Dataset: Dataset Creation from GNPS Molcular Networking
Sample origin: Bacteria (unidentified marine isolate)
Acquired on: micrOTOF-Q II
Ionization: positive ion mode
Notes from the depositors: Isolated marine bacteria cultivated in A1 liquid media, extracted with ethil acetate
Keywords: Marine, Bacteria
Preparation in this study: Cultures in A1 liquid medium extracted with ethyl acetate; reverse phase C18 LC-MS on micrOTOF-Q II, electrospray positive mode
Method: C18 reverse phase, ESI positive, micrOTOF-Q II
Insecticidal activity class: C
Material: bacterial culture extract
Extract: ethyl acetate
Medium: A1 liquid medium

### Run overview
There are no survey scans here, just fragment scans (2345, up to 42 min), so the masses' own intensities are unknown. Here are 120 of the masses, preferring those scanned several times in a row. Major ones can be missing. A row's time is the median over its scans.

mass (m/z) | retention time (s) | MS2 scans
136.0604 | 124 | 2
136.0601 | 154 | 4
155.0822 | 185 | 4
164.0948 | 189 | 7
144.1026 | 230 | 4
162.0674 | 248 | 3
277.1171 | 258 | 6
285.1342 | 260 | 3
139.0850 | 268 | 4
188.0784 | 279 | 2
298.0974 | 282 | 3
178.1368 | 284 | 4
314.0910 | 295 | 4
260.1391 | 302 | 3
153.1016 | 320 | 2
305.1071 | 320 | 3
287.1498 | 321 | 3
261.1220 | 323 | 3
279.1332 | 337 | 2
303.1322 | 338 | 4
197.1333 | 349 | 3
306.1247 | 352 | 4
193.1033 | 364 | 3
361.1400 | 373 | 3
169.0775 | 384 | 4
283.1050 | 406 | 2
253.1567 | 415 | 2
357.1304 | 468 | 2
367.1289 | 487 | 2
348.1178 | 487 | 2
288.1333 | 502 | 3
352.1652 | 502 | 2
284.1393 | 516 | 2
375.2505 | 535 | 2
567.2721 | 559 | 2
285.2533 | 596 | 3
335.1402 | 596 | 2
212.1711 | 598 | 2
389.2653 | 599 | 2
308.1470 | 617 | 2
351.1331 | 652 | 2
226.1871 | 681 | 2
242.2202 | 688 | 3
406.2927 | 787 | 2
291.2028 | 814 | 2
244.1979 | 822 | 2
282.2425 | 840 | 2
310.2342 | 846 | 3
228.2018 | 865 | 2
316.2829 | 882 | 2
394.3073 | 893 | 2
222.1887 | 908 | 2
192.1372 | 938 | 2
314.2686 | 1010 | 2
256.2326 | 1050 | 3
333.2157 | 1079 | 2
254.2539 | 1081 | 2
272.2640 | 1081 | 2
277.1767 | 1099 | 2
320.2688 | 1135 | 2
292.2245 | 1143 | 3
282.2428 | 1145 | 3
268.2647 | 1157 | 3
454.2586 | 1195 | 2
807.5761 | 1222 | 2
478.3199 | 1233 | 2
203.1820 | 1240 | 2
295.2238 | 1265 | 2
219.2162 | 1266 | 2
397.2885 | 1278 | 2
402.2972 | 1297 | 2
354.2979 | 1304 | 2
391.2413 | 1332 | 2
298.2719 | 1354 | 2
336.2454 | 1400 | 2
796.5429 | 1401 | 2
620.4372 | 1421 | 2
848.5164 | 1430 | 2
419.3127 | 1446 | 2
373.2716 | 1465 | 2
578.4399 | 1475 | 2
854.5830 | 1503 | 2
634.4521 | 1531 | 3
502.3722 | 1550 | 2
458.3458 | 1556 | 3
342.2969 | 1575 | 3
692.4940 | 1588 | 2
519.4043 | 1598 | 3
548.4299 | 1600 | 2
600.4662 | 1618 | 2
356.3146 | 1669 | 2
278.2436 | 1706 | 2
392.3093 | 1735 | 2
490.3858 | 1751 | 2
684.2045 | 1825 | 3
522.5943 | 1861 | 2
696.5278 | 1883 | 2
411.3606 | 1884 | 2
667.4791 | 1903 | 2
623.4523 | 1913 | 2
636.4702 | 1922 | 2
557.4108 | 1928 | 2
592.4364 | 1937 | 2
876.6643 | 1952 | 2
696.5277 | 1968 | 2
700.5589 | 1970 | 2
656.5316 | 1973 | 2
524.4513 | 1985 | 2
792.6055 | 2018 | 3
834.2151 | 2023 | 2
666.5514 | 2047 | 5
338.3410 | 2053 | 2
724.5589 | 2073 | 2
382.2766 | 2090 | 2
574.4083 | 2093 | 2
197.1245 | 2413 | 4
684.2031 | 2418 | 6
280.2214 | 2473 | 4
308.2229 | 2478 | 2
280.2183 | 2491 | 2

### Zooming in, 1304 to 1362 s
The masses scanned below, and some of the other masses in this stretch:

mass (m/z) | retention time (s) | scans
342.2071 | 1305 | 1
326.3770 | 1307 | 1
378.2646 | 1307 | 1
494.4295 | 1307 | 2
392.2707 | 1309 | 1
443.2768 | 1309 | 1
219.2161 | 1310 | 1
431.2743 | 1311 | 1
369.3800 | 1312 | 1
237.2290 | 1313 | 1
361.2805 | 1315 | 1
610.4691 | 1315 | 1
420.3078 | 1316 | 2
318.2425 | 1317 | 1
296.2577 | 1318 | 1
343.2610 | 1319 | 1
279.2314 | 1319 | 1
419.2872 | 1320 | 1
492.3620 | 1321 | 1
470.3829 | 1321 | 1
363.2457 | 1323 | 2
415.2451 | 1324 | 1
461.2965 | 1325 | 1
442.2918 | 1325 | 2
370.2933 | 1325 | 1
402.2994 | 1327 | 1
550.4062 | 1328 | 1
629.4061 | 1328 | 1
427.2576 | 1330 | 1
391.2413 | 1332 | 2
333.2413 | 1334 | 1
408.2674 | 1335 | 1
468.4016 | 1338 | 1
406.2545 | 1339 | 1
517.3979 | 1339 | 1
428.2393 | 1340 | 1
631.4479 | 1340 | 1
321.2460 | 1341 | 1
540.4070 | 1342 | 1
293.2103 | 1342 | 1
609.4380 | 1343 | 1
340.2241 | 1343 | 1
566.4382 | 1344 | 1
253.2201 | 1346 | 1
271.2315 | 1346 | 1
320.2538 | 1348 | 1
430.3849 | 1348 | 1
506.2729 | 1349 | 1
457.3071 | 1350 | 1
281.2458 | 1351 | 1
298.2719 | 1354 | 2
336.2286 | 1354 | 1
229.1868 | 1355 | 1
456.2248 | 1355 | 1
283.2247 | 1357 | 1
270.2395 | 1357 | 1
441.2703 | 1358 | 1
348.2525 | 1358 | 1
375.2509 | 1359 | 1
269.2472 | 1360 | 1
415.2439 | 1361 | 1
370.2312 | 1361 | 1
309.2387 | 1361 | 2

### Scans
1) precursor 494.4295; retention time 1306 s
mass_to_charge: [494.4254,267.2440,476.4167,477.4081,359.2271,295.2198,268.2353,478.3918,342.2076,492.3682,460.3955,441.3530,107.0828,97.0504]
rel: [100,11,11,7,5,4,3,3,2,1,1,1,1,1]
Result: Neutral losses: H2O to 476.4167. Ranked ion formulas (unconfirmed): C29H56N3O3+, score 0.80. If right, neutral C29H55N3O3, [M+H]+. If C29H56N3O3+: assigned ions: 477.4081 C29H53N2O3+, 476.4167 C29H54N3O2+, 268.2353 C15H30N3O+, 267.2440 C16H31N2O+, 107.0828 C3H11N2O2+. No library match.

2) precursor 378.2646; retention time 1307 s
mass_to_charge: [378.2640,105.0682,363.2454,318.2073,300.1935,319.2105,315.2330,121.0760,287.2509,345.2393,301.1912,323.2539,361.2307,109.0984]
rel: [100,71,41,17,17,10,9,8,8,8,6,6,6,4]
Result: Tentative composition C22H36NO4+.
Peak formulas, by exact mass: 105.0682 C8H9+; 300.1935 C19H26NO2+; 315.2330 C21H31O2+ loss of CH5NO2; 318.2073 C19H28NO3+ loss of C3H8O; 323.2539 C20H35O3+ loss of C2HNO; 378.2640 C22H36NO4+ precursor

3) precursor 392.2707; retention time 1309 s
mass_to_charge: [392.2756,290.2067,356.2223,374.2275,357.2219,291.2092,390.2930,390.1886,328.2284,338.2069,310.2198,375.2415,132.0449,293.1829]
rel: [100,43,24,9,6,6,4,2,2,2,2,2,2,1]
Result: Ranked ion formulas (unconfirmed): C22H38N3OS+, score 0.20. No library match.

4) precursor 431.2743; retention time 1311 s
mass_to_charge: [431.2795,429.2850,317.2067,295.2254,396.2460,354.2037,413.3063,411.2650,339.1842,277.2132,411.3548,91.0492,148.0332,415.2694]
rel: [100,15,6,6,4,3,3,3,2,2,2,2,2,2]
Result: Neutral losses: HF to 411.2650. No formula scored well. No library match.

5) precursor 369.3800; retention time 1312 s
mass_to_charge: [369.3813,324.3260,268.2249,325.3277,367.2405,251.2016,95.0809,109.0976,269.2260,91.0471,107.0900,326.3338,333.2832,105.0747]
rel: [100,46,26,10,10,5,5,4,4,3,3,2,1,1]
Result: The ion is C23H49N2O+. This scan alone may not settle the call.

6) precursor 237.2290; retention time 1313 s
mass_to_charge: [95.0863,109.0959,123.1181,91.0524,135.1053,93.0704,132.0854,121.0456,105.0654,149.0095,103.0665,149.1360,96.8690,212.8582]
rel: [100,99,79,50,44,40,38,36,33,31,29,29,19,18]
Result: No formula scored well. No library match.

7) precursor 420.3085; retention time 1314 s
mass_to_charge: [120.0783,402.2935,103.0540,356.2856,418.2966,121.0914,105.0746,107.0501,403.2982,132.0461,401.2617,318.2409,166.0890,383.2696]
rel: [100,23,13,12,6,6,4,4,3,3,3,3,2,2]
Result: Tentative composition C25H42NO4+. Likely class: Carboxylic acids and derivatives.
Peak formulas, by exact mass: 103.0540 C8H7+

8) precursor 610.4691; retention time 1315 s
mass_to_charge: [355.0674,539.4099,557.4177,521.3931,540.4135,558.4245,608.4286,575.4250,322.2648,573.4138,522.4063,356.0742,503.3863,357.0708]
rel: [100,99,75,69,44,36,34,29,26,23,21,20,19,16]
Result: Tentative composition C35H64NO7+.
Peak formulas, by exact mass: 503.3863 C28H55O7+; 521.3931 C35H53O3+; 539.4099 C35H55O4+; 557.4177 C35H57O5+ loss of 2 H2O + NH3; 575.4250 C35H59O6+ loss of H2O + NH3
Chance of each structure for C35H60O7 [M+NH4]+: 0.09 CCCCCCCCCCCCC(O)C1CCC(C(O)CCCCC(=O)CC2CCCC(CC3=CC(C)OC3=O)O2)O1; 0.04 CCCCCCCCCCCCC(O)C1CCC(C(O)CCCCCC(=O)CC2CCC(CC3=CC(C)OC3=O)O2)O1; 0.87 other

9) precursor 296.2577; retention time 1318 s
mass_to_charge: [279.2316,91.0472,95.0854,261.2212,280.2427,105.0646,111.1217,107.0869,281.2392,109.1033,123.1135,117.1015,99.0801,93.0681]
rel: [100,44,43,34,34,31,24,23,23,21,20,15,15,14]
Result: Tentative composition C18H34NO2+.

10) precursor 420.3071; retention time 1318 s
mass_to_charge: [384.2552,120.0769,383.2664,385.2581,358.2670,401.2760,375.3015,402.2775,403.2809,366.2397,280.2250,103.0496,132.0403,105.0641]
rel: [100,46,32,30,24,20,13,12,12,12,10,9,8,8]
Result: Tentative composition C25H42NO4+. This scan alone may not settle the call. Some main peaks are unassigned, so the spectrum may be mixed.

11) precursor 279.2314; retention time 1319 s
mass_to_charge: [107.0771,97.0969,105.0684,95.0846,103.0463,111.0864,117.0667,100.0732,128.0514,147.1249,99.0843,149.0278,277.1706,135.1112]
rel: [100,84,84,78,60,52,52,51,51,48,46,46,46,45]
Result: Tentative composition C18H31O2+. Another ion of the same compound would help confirm this. Some main peaks are unassigned, so the spectrum may be mixed.

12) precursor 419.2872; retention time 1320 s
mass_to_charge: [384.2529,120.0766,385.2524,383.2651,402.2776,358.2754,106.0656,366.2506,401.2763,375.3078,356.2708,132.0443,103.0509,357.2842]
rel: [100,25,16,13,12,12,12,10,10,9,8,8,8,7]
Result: Neutral losses: 2 H2O to 383.2651. Ranked ion formulas (unconfirmed): C24H39N2O4+, score 0.17. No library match.

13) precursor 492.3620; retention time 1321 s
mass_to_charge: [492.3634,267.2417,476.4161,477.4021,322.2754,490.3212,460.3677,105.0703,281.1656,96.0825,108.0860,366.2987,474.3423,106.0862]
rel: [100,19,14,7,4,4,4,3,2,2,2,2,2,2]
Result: Low-mass fragments fit 106.0862 C4H12NO2+. No formula scored well. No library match.

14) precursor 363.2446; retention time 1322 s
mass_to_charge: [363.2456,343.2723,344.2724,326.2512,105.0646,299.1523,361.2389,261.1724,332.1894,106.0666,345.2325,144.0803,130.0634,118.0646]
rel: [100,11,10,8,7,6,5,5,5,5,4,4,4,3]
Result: Neutral losses: H2O to 345.2325. No formula scored well. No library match.

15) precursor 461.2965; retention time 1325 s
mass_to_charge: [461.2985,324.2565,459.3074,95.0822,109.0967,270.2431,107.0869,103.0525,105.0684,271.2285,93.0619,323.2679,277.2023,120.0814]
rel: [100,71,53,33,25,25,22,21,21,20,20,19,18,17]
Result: Low-mass fragments fit 107.0869 C8H11+. No formula scored well. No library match.

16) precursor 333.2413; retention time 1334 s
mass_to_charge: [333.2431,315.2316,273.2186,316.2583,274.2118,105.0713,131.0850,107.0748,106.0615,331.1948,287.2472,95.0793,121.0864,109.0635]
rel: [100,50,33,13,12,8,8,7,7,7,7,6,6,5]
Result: Tentative composition C21H33O3+.
Peak formulas, by exact mass: 109.0635 C7H9O+; 121.0864 C5H13O3+; 131.0850 C10H11+; 273.2186 C19H29O+ loss of C2H4O2; 315.2316 C21H31O2+ loss of H2O; 333.2431 C21H33O3+ precursor
Chance of each structure for C21H32O3 [M+H]+: 0.24 5beta-dihydrodeoxycorticosterone, CC12CCC(=O)CC1CCC1C2CCC2(C)C(C(=O)CO)CCC12; 0.04 Alfaxalone, CC(=O)C1CCC2C3CCC4CC(O)CCC4(C)C3C(=O)CC12C; 0.72 other

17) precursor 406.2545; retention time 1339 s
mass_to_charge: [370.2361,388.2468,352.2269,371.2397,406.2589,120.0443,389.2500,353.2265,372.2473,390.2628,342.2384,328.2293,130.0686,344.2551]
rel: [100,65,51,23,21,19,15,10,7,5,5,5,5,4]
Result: Ranked ion formulas (unconfirmed): C23H36NO5+, score 0.68; C21H37NNaO5+, score 0.13. If right, neutral C23H35NO5, [M+H]+. If C23H36NO5+: peaks explained: 388.2468 C23H34NO4+, 370.2361 C23H32NO3+, 353.2265 C20H33O5+, 352.2269 C23H30NO2+, 328.2293 C21H30NO2+, 120.0443 C7H6NO+. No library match.

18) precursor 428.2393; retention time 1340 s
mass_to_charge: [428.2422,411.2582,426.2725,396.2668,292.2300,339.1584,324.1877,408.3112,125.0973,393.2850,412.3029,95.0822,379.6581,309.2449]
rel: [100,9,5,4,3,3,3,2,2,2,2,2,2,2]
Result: Low-mass fragments fit 125.0973 C8H13O+. No formula scored well. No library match.

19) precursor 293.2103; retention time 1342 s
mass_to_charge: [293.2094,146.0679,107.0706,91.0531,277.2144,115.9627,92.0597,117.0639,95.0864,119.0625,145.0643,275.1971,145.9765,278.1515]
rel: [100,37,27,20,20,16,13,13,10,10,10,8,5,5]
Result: Neutral losses: H2O to 275.1971. Low-mass fragments fit 95.0864 C7H11+. No formula scored well. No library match.

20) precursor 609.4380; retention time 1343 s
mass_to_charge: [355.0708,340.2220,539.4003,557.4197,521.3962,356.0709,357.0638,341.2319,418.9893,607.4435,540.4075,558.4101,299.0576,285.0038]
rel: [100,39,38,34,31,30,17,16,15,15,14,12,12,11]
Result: No formula scored well. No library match.

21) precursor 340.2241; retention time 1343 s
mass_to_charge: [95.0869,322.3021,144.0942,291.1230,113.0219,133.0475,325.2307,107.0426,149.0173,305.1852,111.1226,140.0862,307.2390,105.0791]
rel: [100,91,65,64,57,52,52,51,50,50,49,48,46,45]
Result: Neutral losses: H2O + NH3 to 305.1852. Low-mass fragments fit 95.0869 C7H11+. No formula scored well. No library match.

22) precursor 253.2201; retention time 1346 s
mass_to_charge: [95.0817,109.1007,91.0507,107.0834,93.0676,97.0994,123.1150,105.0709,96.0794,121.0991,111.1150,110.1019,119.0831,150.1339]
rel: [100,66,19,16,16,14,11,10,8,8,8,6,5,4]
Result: No formula scored well. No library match.

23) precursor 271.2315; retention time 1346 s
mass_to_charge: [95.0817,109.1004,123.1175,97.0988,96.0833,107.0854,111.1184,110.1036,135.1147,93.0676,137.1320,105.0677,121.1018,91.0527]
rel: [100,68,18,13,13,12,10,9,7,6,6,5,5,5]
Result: No formula scored well. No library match.

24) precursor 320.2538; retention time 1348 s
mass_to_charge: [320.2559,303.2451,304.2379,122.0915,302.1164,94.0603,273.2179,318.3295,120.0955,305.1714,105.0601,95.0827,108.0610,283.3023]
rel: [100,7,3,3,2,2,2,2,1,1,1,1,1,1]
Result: The ion is C18H35NNaO2+. Another ion of the same compound would help confirm this.

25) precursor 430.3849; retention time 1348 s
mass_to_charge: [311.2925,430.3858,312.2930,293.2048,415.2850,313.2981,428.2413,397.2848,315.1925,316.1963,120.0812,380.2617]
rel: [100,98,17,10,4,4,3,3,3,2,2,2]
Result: Ranked ion formulas (unconfirmed): C25H52NO4+, score 0.11. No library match.

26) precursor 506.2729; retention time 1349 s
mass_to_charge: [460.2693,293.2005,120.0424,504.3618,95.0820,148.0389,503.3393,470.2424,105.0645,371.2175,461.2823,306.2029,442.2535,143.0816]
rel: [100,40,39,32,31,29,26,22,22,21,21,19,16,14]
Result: Neutral losses: CH2O2 + H2O to 442.2535. No formula scored well. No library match.

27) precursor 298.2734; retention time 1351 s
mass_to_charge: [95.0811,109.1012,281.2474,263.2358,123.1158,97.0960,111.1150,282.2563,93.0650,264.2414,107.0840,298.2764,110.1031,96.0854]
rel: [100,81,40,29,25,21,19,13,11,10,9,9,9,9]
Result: The ion is C18H36NO2+.
Peak formulas, by exact mass: 107.0840 C8H11+; 109.1012 C8H13+; 111.1150 C8H15+; 123.1158 C9H15+; 263.2358 C18H31O+ loss of H2O + NH3; 281.2474 C18H33O2+ loss of NH3

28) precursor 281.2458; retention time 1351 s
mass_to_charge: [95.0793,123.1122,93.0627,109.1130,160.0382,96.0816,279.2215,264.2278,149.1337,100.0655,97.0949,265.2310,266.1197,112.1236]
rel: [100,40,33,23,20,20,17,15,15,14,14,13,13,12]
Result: Tentative composition C18H33O2+. Another ion of the same compound would help confirm this. Some main peaks are unassigned, so the spectrum may be mixed.

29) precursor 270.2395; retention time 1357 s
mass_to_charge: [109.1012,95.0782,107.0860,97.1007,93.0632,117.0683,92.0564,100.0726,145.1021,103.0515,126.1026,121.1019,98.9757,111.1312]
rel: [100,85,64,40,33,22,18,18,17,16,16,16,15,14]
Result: Low-mass fragments fit 97.1007 C7H13+. No formula scored well. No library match.

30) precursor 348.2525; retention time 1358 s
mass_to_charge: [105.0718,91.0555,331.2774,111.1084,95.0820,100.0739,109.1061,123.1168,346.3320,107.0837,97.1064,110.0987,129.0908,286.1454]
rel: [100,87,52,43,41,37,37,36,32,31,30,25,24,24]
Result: Tentative composition C21H34NO3+.

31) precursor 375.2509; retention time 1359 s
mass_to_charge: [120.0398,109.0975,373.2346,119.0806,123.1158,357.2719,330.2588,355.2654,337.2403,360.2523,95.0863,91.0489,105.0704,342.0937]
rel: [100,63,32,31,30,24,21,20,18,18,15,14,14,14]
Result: Tentative composition C21H36NaO4+. This spectrum alone may not be enough to confirm it.

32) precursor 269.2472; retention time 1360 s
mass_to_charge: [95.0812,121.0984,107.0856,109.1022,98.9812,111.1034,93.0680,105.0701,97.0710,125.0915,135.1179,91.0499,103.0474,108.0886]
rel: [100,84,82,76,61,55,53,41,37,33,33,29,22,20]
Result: Tentative composition C17H33O2+. Some main peaks are unassigned, so the spectrum may be mixed.

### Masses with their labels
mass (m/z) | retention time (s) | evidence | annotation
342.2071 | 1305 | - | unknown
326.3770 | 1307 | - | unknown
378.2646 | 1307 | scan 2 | tentatively C22H36NO4+
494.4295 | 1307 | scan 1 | unknown
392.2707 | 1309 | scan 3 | unknown
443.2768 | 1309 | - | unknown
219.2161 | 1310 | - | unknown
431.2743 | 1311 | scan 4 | unknown
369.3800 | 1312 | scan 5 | probably C23H49N2O+
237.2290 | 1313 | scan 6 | unknown
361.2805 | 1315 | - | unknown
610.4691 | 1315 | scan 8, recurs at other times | tentatively C35H64NO7+ (perhaps background, or a peak's tail)
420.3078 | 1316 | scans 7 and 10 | tentatively C25H42NO4+
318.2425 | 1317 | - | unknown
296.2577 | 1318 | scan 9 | tentatively C18H34NO2+
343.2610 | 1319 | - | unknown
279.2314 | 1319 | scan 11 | tentatively C18H31O2+ (the spectrum may be mixed)
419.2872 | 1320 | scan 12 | unknown
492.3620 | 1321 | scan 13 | unknown
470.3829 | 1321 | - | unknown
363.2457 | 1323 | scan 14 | unknown
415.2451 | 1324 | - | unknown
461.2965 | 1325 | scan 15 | unknown
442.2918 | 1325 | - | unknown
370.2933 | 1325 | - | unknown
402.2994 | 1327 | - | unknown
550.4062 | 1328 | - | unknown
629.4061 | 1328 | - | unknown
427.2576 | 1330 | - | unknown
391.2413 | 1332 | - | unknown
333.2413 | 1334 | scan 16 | tentatively C21H33O3+
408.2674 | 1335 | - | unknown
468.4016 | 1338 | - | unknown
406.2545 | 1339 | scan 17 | unknown
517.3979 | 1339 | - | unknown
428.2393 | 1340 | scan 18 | unknown
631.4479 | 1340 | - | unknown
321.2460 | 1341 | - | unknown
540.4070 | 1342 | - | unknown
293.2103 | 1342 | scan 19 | unknown
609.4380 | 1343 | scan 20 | unknown
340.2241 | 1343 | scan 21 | unknown
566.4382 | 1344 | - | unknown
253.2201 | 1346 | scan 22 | unknown
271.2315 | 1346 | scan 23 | unknown
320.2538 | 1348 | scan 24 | probably C18H35NNaO2+
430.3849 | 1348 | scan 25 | unknown
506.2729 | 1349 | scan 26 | unknown
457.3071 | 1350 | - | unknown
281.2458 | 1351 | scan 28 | tentatively C18H33O2+ (the spectrum may be mixed)
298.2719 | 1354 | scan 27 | C18H36NO2+
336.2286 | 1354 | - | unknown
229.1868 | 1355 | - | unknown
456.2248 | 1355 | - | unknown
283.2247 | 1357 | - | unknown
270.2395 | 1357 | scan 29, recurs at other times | unknown (perhaps background, or a peak's tail)
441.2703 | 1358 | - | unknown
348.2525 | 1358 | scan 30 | tentatively C21H34NO3+
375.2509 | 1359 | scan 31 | tentatively C21H36NaO4+
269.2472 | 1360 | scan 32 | tentatively C17H33O2+ (the spectrum may be mixed)
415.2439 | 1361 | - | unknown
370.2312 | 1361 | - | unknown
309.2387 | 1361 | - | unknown